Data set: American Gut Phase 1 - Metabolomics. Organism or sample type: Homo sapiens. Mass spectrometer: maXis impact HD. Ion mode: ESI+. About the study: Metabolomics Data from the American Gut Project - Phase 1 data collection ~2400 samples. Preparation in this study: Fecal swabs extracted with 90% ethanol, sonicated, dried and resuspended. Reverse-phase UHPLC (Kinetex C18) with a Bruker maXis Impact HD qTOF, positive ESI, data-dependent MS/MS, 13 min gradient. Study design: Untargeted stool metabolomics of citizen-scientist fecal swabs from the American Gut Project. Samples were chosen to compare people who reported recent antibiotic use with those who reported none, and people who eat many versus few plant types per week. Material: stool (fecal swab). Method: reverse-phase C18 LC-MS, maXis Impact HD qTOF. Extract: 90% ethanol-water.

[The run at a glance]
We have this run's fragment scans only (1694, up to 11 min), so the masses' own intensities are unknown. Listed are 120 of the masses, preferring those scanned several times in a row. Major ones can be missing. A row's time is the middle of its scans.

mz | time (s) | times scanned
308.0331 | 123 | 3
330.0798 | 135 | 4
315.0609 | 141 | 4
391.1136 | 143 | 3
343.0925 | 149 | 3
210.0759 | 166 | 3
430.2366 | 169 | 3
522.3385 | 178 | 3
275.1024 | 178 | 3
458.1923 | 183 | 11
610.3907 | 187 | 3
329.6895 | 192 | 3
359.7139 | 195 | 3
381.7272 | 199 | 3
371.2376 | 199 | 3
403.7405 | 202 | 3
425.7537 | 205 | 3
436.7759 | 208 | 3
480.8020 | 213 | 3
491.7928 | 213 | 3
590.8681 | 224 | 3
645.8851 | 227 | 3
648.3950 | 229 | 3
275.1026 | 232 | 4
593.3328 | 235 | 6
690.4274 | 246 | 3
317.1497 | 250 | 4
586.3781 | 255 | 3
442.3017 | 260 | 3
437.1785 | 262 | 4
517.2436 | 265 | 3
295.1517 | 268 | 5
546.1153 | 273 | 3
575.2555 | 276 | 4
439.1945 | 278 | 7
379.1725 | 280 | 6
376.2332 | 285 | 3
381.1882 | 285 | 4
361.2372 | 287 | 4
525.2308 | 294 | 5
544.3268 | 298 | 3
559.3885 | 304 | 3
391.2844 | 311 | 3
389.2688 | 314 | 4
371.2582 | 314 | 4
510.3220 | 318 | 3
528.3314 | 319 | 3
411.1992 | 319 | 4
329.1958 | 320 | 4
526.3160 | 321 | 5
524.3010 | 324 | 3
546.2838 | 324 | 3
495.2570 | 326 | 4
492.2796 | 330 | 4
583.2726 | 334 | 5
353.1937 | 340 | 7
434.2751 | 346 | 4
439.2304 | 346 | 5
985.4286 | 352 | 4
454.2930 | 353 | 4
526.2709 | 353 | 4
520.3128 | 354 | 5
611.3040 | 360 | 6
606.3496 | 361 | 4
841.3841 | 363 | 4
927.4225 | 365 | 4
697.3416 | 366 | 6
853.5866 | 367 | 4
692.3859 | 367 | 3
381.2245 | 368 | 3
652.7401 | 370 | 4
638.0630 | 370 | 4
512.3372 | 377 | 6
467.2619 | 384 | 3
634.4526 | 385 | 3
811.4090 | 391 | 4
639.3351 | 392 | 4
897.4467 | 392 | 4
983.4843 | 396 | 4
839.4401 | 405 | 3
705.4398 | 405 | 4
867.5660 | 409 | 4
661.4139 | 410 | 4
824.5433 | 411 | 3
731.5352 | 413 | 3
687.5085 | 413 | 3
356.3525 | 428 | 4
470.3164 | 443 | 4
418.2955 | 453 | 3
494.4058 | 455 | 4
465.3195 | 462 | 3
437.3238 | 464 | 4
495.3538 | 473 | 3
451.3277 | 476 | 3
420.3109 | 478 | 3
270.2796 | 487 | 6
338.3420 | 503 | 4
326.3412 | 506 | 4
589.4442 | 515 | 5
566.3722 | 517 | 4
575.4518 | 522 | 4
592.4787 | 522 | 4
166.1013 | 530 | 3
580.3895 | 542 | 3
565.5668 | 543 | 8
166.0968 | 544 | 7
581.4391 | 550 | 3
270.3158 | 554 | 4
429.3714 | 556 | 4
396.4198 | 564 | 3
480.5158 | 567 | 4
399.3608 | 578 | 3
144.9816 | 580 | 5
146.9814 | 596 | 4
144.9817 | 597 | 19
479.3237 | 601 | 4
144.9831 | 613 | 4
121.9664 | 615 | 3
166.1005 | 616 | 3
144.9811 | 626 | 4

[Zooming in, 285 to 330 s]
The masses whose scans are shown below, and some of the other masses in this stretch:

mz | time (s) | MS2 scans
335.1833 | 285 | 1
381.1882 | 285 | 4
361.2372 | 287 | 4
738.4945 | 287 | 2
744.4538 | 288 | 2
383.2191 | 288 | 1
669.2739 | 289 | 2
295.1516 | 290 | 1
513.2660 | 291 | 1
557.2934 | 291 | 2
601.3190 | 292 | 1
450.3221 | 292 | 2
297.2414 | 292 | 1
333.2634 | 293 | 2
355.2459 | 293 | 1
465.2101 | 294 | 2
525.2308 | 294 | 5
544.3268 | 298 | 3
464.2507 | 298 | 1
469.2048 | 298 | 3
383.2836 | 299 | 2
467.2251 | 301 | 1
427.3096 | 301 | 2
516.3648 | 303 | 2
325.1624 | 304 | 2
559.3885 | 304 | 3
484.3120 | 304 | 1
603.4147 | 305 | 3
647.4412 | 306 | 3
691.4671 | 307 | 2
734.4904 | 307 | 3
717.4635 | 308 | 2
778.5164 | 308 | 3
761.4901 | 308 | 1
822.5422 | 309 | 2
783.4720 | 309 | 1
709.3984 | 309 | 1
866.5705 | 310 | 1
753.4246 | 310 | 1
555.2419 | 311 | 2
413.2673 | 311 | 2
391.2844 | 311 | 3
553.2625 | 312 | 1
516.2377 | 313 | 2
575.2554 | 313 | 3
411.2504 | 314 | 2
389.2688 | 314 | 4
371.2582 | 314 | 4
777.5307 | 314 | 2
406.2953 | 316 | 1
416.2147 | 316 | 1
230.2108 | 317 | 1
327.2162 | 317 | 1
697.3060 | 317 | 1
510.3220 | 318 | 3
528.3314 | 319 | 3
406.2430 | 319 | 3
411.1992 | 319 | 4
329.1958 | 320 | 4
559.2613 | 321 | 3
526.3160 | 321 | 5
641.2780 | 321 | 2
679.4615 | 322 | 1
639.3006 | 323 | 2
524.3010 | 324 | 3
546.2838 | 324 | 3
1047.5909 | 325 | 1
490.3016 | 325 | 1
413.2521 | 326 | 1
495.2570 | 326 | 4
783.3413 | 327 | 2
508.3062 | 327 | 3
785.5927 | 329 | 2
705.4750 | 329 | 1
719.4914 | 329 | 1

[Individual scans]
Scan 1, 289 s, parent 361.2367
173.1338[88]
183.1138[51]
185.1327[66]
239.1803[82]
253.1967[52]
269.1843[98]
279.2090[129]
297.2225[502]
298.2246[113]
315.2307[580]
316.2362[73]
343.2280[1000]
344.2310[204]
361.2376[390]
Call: Ion C22H33O4+, likely [M+H]+ of C22H32O4; structure open. Estimated probability 0.96.
Assigned peaks: 185.1327: C14H17+; 239.1803: C18H23+; 279.2090: C21H27+; 297.2225: C21H29O+ (loss of CH2O2 + H2O); 315.2307: C21H31O2+ (loss of CH2O2); 343.2280: C22H31O3+ (loss of H2O); 361.2376: C22H33O4+ (precursor)
Chance of each structure for C22H32O4 [M+H]+: CC(C(=O)O)C1CCC2C3CCC4CC5CCC4(C)C3(O5)C(=O)CC12C (10%); CC(=O)C1(O)CCC2C3CC=C4CC(OC=O)CCC4(C)C3CCC21C (3%); CC(=O)C1(C(=O)O)CCC2C3CC=C4CC(O)CCC4(C)C3CCC21C (3%); not listed (84%)

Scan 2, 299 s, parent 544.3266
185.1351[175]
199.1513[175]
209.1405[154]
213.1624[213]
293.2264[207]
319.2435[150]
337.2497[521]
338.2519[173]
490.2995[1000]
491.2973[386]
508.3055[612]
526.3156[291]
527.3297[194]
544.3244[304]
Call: Ion C31H46NO7+, likely [M+H]+ of C31H45NO7; structure open.

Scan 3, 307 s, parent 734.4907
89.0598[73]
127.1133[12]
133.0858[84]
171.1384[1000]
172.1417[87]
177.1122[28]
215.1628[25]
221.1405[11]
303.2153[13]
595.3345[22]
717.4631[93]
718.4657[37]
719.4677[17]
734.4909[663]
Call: [M+NH4]+ of C34H68O15, probably CCCCCCCC(=O)OCCOCCOCCOCCOCCOCCOCCOCCOCCOCCOCCOCCOCCO. Estimated probability 0.74.
Assigned peaks: 89.0598: C4H9O2+ from *CCOCCO; 171.1384: C10H19O2+ from *CCOC(=O)CCCCCCC; 717.4631: C34H69O15+ (loss of NH3); 734.4909: C34H72NO15+ (precursor)
Chance of each structure for C34H68O15 [M+NH4]+: CCCCCCCC(=O)OCCOCCOCCOCCOCCOCCOCCOCCOCCOCCOCCOCCOCCO (74%); CCCCC(CC)C(=O)OCCOCCOCCOCCOCCOCCOCCOCCOCCOCCOCCOCCOCCO (4%); not listed (22%)

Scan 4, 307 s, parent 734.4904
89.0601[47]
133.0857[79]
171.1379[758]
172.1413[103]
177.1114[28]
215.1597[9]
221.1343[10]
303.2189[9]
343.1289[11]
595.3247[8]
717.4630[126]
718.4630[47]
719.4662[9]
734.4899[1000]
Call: [M+NH4]+ of C34H68O15, probably CCCCCCCC(=O)OCCOCCOCCOCCOCCOCCOCCOCCOCCOCCOCCOCCOCCO. Estimated probability 0.74. Class: Fatty Acyls.
Assigned peaks: 89.0601: C4H9O2+ from *CCOCCO; 171.1379: C10H19O2+ from *CCOC(=O)CCCCCCC; 717.4630: C34H69O15+ (loss of NH3); 734.4899: C34H72NO15+ (precursor)
Chance of each structure for C34H68O15 [M+NH4]+: CCCCCCCC(=O)OCCOCCOCCOCCOCCOCCOCCOCCOCCOCCOCCOCCOCCO (74%); CCCCC(CC)C(=O)OCCOCCOCCOCCOCCOCCOCCOCCOCCOCCOCCOCCOCCO (4%); not listed (22%)

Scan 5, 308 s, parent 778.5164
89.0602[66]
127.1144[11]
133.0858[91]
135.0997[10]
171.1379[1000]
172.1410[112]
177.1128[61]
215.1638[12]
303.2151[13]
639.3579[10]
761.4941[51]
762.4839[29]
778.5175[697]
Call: [M+NH4]+ of C36H72O16, probably CCCCCCCC(=O)OCCOCCOCCOCCOCCOCCOCCOCCOCCOCCOCCOCCOCCOCCO. Estimated probability 0.72.
Assigned peaks: 89.0602: C4H9O2+ from *CCOCCO; 171.1379: C10H19O2+ from *CCOC(=O)CCCCCCC; 177.1128: C8H17O4+ from *CCOCCOCCOCCO; 778.5175: C36H76NO16+ (precursor)
Chance of each structure for C36H72O16 [M+NH4]+: CCCCCCCC(=O)OCCOCCOCCOCCOCCOCCOCCOCCOCCOCCOCCOCCOCCOCCO (72%); CCCCC(CC)C(=O)OCCOCCOCCOCCOCCOCCOCCOCCOCCOCCOCCOCCOCCOCCO (4%); not listed (24%)

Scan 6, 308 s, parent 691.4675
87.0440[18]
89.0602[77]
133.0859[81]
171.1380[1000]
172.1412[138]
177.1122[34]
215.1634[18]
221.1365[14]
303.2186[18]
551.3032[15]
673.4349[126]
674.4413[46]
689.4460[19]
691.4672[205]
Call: Tentative composition C32H68NO14+. What was isolated is the M+1 isotope of that ion. Estimated probability 0.67.

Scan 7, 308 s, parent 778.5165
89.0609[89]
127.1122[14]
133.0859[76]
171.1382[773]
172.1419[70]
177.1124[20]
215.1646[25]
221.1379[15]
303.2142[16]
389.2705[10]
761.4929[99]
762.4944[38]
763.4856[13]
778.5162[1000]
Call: [M+NH4]+ of C36H72O16, probably CCCCCCCC(=O)OCCOCCOCCOCCOCCOCCOCCOCCOCCOCCOCCOCCOCCOCCO. Estimated probability 0.72.
Assigned peaks: 171.1382: C10H19O2+ from *CCOC(=O)CCCCCCC; 778.5162: C36H76NO16+ (precursor)
Chance of each structure for C36H72O16 [M+NH4]+: CCCCCCCC(=O)OCCOCCOCCOCCOCCOCCOCCOCCOCCOCCOCCOCCOCCOCCO (72%); CCCCC(CC)C(=O)OCCOCCOCCOCCOCCOCCOCCOCCOCCOCCOCCOCCOCCOCCO (4%); not listed (24%)

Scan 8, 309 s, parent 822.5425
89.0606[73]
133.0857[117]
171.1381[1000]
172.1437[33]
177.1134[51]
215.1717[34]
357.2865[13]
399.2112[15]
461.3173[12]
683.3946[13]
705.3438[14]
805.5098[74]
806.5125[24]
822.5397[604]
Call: [M+NH4]+ of C38H76O17, probably CCCCCCCC(=O)OCCOCCOCCOCCOCCOCCOCCOCCOCCOCCOCCOCCOCCOCCOCCO. Estimated probability 0.73. Class: Fatty Acyls.
Assigned peaks: 171.1381: C10H19O2+ from *CCOC(=O)CCCCCCC; 805.5098: C38H77O17+ (loss of NH3); 822.5397: C38H80NO17+ (precursor)
Chance of each structure for C38H76O17 [M+NH4]+: CCCCCCCC(=O)OCCOCCOCCOCCOCCOCCOCCOCCOCCOCCOCCOCCOCCOCCOCCO (73%); CCCCC(CC)C(=O)OCCOCCOCCOCCOCCOCCOCCOCCOCCOCCOCCOCCOCCOCCOCCO (4%); not listed (23%)

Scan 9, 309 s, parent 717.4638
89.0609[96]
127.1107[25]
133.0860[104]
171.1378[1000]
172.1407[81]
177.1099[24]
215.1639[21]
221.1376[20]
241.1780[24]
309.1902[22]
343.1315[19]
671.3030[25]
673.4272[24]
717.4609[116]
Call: Elutes with scan 3, and the two masses fit one molecule, C34H68O15, as [M+NH4]+ there and [M+H]+ here. [M+H]+ of C34H68O15, probably CCCCCCCC(=O)OCCOCCOCCOCCOCCOCCOCCOCCOCCOCCOCCOCCOCCO. Estimated probability 0.73.
Assigned peaks: 171.1378: C10H19O2+ from *CCOC(=O)CCCCCCC; 717.4609: C34H69O15+ (precursor)
Chance of each structure for C34H68O15 [M+H]+: CCCCCCCC(=O)OCCOCCOCCOCCOCCOCCOCCOCCOCCOCCOCCOCCOCCO (73%); not listed (27%)

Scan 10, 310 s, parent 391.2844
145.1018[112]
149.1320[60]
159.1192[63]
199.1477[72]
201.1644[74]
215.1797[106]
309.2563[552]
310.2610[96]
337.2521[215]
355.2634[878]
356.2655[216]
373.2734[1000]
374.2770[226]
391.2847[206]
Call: C24H38O4, [M+H]+: 12-Ketolithocholic acid or an isomer (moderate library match). CC(CCC(=O)O)C1CCC2C3CCC4CC(O)CCC4(C)C3CC(=O)C12C.
Assigned peaks: 145.1018: C11H13+; 149.1320: C11H17+; 199.1477: C15H19+; 201.1644: C15H21+; 215.1797: C16H23+; 309.2563: C23H33+; 337.2521: C24H33O+ (loss of 3 H2O); 355.2634: C24H35O2+ (loss of 2 H2O); 373.2734: C24H37O3+ (loss of H2O); 391.2847: C24H39O4+ (precursor)

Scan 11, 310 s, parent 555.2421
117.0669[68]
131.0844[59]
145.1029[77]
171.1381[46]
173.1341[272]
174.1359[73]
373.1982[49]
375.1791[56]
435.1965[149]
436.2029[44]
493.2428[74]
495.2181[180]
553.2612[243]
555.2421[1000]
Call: Tentative composition C25H40NaO12+. This scan alone may not settle the call. Estimated probability 0.79.
Assigned peaks: 131.0844: C10H11+; 171.1381: C10H19O2+; 375.1791: C19H28NaO6+; 435.1965: C21H32NaO8+; 493.2428: C24H38NaO9+ (loss of CH2O3); 495.2181: C23H36NaO10+ (loss of C2H4O2); 555.2421: C25H40NaO12+ (precursor)

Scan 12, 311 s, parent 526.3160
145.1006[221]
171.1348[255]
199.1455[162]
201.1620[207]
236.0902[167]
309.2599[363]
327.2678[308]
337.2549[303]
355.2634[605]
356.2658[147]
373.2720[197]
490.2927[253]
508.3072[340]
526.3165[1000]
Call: Tentative composition C31H44NO6+. This scan alone may not settle the call.

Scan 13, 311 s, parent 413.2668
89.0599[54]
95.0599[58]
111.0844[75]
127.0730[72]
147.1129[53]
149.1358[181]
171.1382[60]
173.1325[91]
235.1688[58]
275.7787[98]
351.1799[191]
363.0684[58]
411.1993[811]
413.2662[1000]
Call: Appears at about the same time as scan 10, and together they fit one molecule, C24H38O4, as [M+H]+ there and [M+Na]+ here. So this ion is probably C24H38NaO4+.

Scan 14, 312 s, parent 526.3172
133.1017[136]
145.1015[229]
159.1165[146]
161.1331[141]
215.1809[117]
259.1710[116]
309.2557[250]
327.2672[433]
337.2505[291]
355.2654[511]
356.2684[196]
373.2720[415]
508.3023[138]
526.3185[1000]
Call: Ion C31H44NO6+, likely [M+H]+ of C31H43NO6; structure open. This scan alone may not settle the call. Estimated probability 0.75.
Assigned peaks: 145.1015: C11H13+; 159.1165: C12H15+; 161.1331: C12H17+; 309.2557: C23H33+; 327.2672: C23H35O+; 337.2505: C24H33O+; 373.2720: C24H37O3+; 508.3023: C31H42NO5+ (loss of H2O); 526.3185: C31H44NO6+ (precursor)

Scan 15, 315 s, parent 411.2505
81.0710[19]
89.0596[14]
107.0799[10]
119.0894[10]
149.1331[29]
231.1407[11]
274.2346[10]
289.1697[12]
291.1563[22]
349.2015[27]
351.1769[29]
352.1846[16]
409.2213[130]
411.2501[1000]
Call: Tentative composition C24H36NaO4+. This scan alone may not settle the call.

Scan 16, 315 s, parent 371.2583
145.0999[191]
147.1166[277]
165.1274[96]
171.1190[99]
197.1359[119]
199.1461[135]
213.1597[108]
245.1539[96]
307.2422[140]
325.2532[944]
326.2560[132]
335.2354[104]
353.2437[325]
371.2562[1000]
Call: Ion formula C24H35O3+; adduct and structure open. This scan alone may not settle the call. Estimated probability 0.97.
Assigned peaks: 147.1166: C11H15+; 165.1274: C11H17O+; 245.1539: C16H21O2+; 307.2422: C23H31+ (loss of CH2O2 + H2O); 325.2532: C23H33O+ (loss of CH2O2); 335.2354: C24H31O+ (loss of 2 H2O); 371.2562: C24H35O3+ (precursor)

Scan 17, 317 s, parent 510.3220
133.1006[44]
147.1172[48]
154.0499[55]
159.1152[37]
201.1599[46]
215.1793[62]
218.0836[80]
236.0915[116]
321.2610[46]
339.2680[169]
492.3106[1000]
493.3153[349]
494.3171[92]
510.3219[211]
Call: Tentative composition C31H44NO5+. Estimated probability 0.89. Class: Steroids and steroid derivatives.
Assigned peaks: 147.1172: C11H15+; 154.0499: C7H8NO3+; 215.1793: C16H23+; 236.0915: C12H14NO4+; 321.2610: C17H37O5+; 339.2680: C24H35O+; 492.3106: C31H42NO4+ (loss of H2O); 510.3219: C31H44NO5+ (precursor)

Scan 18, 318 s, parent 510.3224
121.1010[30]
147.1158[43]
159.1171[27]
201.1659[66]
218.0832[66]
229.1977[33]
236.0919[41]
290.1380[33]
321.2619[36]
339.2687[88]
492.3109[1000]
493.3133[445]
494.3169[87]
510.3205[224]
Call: Tentative composition C31H44NO5+. Estimated probability 0.89.
Assigned peaks: 147.1158: C11H15+; 236.0919: C12H14NO4+; 339.2687: C24H35O+; 492.3109: C31H42NO4+ (loss of H2O); 510.3205: C31H44NO5+ (precursor)

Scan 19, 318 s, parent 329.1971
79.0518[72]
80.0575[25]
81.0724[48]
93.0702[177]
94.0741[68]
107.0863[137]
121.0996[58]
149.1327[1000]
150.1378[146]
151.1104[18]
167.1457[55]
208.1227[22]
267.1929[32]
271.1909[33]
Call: Ion C17H29O6+, likely [M+H]+ of C17H28O6; structure open. This scan alone may not settle the call. Estimated probability 0.78.
Assigned peaks: 93.0702: C7H9+; 149.1327: C11H17+

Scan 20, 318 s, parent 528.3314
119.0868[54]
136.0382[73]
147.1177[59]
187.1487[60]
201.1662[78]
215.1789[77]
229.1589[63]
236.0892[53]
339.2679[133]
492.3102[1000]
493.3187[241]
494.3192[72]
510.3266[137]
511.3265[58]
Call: Tentative composition C31H46NO6+. This spectrum alone may not be enough to confirm it. Estimated probability 0.58.
Assigned peaks: 136.0382: C7H6NO2+; 187.1487: C14H19+; 215.1789: C16H23+; 229.1589: C16H21O+; 339.2679: C24H35O+; 492.3102: C31H42NO4+ (loss of 2 H2O); 493.3187: C31H43NO4+•
Chance of each structure for C31H45NO6 [M+H]+: CC(CCC(=O)Nc1ccc(O)c(C(=O)O)c1)C1CCC2C3CCC4CC(O)CCC4(C)C3CC(O)C12C (in silico) (8%); CC(CCC(=O)Nc1ccc(O)c(C(=O)O)c1)C1CCC2C3C(O)CC4CC(O)CCC4(C)C3CCC12C (3%); not listed (89%)

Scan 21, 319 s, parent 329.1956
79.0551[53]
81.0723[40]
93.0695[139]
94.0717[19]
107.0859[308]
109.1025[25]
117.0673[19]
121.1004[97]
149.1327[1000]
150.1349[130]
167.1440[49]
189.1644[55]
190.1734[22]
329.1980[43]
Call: Ion C17H29O6+, likely [M+H]+ of C17H28O6; structure open. This scan alone may not settle the call. Estimated probability 0.78.
Assigned peaks: 93.0695: C7H9+; 107.0859: C8H11+; 121.1004: C9H13+; 149.1327: C11H17+; 189.1644: C14H21+; 329.1980: C17H29O6+ (precursor)

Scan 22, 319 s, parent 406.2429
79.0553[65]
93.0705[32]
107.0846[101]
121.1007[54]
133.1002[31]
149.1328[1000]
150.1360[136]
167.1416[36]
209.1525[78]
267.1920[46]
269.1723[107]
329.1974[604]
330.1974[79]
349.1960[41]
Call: Tentative composition C19H36NO8+. This scan alone may not settle the call. Estimated probability 0.83.
Assigned peaks: 107.0846: C8H11+; 121.1007: C9H13+; 149.1328: C11H17+; 209.1525: C13H21O2+

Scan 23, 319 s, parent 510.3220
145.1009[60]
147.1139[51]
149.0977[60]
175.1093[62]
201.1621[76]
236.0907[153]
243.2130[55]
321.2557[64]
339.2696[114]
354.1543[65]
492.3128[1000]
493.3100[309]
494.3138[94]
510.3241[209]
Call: Precursor loses H2O to 492.3128. By mass alone: 145.1009 C11H13+.

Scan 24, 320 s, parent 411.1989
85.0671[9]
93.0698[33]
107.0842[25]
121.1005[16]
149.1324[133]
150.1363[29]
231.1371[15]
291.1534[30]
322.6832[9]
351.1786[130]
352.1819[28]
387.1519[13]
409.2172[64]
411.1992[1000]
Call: Tentative composition C19H32NaO8+. This scan alone may not settle the call. Estimated probability 0.89.
Assigned peaks: 93.0698: C7H9+; 121.1005: C9H13+; 149.1324: C11H17+; 411.1992: C19H32NaO8+ (precursor)

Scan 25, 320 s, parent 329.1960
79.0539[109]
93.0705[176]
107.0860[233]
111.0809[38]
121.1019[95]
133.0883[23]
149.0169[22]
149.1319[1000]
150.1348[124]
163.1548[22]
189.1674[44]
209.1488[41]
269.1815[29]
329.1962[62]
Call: Ion C17H29O6+, likely [M+H]+ of C17H28O6; structure open. Estimated probability 0.88.
Assigned peaks: 79.0539: C6H7+; 93.0705: C7H9+; 107.0860: C8H11+; 121.1019: C9H13+; 149.1319: C11H17+; 329.1962: C17H29O6+ (precursor)

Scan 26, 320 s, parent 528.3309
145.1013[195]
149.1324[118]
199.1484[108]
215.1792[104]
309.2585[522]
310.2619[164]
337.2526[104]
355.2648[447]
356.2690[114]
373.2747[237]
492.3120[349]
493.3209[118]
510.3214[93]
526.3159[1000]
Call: Ion formula C31H46NO6+; adduct and structure open. This scan alone may not settle the call.

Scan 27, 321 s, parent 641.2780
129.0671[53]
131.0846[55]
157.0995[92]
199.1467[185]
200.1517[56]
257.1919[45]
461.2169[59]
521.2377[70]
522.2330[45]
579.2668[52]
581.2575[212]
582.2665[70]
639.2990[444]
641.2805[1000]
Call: Tentative composition C29H46NaO14+. This scan alone may not settle the call.

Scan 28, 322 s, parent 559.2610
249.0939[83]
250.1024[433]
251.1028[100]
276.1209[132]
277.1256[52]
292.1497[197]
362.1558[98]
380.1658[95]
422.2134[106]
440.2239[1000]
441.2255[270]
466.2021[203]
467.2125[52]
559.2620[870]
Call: Ion C33H36FN2O5+, likely [M+H]+ of C33H35FN2O5; structure open. Estimated probability 0.98.
Assigned peaks: 250.1024: C17H13FN+; 276.1209: C15H18NO4+; 292.1497: C20H19FN+; 362.1558: C23H21FNO2+; 422.2134: C26H29FNO3+; 559.2620: C33H36FN2O5+ (precursor)

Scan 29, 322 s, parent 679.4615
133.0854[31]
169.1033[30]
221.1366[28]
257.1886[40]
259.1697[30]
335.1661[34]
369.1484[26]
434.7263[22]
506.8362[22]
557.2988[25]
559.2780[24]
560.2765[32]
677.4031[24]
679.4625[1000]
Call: Tentative composition C33H68NaO12+. Another ion of the same compound would help confirm this.

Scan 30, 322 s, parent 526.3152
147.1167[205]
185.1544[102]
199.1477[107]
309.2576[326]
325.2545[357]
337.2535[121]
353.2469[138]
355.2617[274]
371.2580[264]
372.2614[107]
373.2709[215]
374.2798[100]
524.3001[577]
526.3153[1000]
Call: Ion C31H44NO6+, likely [M+H]+ of C31H43NO6; structure open. This scan alone may not settle the call. Estimated probability 0.73.
Assigned peaks: 147.1167: C11H15+; 185.1544: C11H21O2+; 199.1477: C15H19+; 309.2576: C23H33+; 337.2535: C24H33O+; 353.2469: C24H33O2+; 355.2617: C24H35O2+; 371.2580: C24H35O3+; 373.2709: C24H37O3+; 374.2798: C24H38O3+•; 526.3153: C31H44NO6+ (precursor)

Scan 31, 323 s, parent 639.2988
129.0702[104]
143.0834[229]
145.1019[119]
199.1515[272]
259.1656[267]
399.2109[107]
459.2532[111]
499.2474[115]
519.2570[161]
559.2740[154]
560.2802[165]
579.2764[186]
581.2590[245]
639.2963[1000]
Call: Tentative composition C30H48NaO13+. Estimated probability 0.58.
Assigned peaks: 129.0702: C10H9+; 145.1019: C11H13+; 259.1656: C15H24NaO2+; 399.2109: C22H32NaO5+; 459.2532: C21H40NaO9+; 499.2474: C23H40NaO10+; 579.2764: C28H44NaO11+ (loss of C2H4O2); 639.2963: C30H48NaO13+ (precursor)

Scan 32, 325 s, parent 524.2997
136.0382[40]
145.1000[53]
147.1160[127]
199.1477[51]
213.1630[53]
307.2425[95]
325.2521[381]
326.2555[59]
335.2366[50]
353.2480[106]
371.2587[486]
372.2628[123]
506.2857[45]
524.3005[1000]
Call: By mass alone: 147.1160 C11H15+, 145.1000 C11H13+.

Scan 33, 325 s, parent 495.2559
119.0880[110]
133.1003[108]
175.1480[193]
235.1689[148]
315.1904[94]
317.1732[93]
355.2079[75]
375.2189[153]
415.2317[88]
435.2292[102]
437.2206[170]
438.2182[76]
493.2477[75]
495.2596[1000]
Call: Tentative composition C26H39O9+. This scan alone may not settle the call.

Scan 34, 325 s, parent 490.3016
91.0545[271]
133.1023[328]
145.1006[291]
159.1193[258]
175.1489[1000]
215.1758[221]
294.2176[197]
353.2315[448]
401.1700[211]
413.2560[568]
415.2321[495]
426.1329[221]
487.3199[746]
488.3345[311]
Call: Tentative composition C24H44NO9+. This scan alone may not settle the call.

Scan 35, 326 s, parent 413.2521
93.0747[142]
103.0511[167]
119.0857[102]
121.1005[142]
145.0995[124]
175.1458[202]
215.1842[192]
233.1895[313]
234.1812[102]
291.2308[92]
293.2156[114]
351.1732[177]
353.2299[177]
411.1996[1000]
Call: Tentative composition C22H37O7+. Some main peaks are unassigned, so the spectrum may be mixed.

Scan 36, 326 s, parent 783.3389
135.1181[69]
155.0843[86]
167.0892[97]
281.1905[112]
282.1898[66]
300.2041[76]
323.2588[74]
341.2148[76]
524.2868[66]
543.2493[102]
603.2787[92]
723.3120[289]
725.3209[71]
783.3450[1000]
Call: Tentative composition C36H56NaO17+. This scan alone may not settle the call.

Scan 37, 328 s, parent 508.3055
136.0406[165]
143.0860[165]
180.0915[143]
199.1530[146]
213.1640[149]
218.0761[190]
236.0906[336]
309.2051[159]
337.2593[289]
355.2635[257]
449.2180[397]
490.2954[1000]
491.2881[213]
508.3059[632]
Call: Precursor loses H2O to 490.2954. By mass alone: 143.0860 C11H11+.

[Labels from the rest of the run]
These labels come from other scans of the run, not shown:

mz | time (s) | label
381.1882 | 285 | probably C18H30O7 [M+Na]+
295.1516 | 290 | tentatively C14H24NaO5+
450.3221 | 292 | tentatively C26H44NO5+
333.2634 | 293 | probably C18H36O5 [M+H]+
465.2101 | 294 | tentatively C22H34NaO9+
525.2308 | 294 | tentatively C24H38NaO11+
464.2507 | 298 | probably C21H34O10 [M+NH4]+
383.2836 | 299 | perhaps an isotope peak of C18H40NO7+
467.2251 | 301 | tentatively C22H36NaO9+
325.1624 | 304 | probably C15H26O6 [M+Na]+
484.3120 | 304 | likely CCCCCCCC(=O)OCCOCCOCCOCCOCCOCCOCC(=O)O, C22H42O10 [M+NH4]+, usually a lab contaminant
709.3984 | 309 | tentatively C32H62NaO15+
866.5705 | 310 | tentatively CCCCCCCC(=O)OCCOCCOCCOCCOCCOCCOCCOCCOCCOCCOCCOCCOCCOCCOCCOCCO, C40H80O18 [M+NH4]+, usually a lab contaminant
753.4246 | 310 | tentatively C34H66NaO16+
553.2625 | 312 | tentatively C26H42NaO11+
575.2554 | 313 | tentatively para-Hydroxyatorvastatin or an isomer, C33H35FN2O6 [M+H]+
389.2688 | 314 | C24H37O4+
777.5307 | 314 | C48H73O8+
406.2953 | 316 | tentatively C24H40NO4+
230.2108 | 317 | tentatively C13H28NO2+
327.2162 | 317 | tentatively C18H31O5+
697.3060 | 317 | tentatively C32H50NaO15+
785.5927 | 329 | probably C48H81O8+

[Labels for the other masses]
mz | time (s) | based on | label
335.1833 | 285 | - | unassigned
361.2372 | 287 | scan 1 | probably C22H32O4 [M+H]+
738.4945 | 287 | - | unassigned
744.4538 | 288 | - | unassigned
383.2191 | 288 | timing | probably [M+Na]+ of the molecule that gives 361.2372 (C22H32O4)
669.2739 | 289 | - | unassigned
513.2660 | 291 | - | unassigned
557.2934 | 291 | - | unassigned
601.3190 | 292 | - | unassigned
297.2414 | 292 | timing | probably [M+H-2H2O]+ of the molecule that gives 333.2634 (C18H36O5)
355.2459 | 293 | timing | probably [M+Na]+ of the molecule that gives 333.2634 (C18H36O5)
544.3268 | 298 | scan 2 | probably C31H45NO7 [M+H]+
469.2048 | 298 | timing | probably [M+Na]+ of the molecule that gives 464.2507 (C21H34O10)
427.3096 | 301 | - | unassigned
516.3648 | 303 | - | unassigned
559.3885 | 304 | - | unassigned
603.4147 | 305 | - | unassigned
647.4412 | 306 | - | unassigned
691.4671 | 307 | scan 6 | perhaps an isotope peak of C32H68NO14+
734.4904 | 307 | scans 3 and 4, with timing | probably [M+NH4]+ of the molecule that gives 717.4635 (C34H68O15), usually a lab contaminant
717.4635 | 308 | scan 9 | likely CCCCCCCC(=O)OCCOCCOCCOCCOCCOCCOCCOCCOCCOCCOCCOCCOCCO, C34H68O15 [M+H]+, usually a lab contaminant
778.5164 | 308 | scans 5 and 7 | likely CCCCCCCC(=O)OCCOCCOCCOCCOCCOCCOCCOCCOCCOCCOCCOCCOCCOCCO, C36H72O16 [M+NH4]+, usually a lab contaminant
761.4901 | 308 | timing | probably [M+H]+ of the molecule that gives 778.5164 (C36H72O16), usually a lab contaminant
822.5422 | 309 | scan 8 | likely CCCCCCCC(=O)OCCOCCOCCOCCOCCOCCOCCOCCOCCOCCOCCOCCOCCOCCOCCO, C38H76O17 [M+NH4]+, usually a lab contaminant
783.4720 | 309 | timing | probably [M+Na]+ of the molecule that gives 778.5164 (C36H72O16), usually a lab contaminant
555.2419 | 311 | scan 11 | tentatively C25H40NaO12+
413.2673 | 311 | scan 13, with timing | probably [M+Na]+ of the molecule that gives 391.2844 (tentatively 12-Ketolithocholic acid or an isomer)
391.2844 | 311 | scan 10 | tentatively 12-Ketolithocholic acid or an isomer, C24H38O4 [M+H]+
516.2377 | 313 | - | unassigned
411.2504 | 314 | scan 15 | tentatively C24H36NaO4+
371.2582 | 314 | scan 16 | probably C24H35O3+
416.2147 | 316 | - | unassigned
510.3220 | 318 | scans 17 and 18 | tentatively C31H44NO5+
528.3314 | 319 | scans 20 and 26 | tentatively C31H46NO6+
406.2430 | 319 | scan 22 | tentatively C19H36NO8+
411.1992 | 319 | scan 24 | tentatively C19H32NaO8+
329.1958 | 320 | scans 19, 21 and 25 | probably C17H28O6 [M+H]+
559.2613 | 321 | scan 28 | probably C33H35FN2O5 [M+H]+
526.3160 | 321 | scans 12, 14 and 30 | probably C31H43NO6 [M+H]+
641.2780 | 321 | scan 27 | tentatively C29H46NaO14+
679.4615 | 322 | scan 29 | tentatively C33H68NaO12+
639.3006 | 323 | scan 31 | tentatively C30H48NaO13+
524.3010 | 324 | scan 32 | unassigned
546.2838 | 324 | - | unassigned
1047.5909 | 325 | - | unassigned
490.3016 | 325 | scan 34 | tentatively C24H44NO9+
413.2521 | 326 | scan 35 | tentatively C22H37O7+ (the spectrum may be mixed)
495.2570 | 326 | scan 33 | tentatively C26H39O9+
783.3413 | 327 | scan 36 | tentatively C36H56NaO17+
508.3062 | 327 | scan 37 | unassigned
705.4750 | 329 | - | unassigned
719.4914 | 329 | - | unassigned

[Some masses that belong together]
- At 287 s, 2 masses probably come from one molecule, C22H32O4: 361.2372 [M+H]+ and 383.2191 [M+Na]+.
- At 293 s, 3 masses probably come from one molecule, C18H36O5: 333.2634 [M+H]+, 355.2459 [M+Na]+ and 297.2414 [M+H-2H2O]+.
- At 298 s, 2 masses probably come from one molecule, C21H34O10: 464.2507 [M+NH4]+ and 469.2048 [M+Na]+.
- At 308 s, 2 masses probably come from one molecule, likely CCCCCCCC(=O)OCCOCCOCCOCCOCCOCCOCCOCCOCCOCCOCCOCCOCCO (C34H68O15), usually a lab contaminant: 717.4635 [M+H]+ and 734.4904 [M+NH4]+.
- At 308 s, 3 masses probably come from one molecule, likely CCCCCCCC(=O)OCCOCCOCCOCCOCCOCCOCCOCCOCCOCCOCCOCCOCCOCCO (C36H72O16), usually a lab contaminant: 778.5164 [M+NH4]+, 761.4901 [M+H]+ and 783.4720 [M+Na]+.
- At 311 s, 2 masses probably come from one molecule, tentatively 12-Ketolithocholic acid or an isomer (C24H38O4): 391.2844 [M+H]+ and 413.2673 [M+Na]+.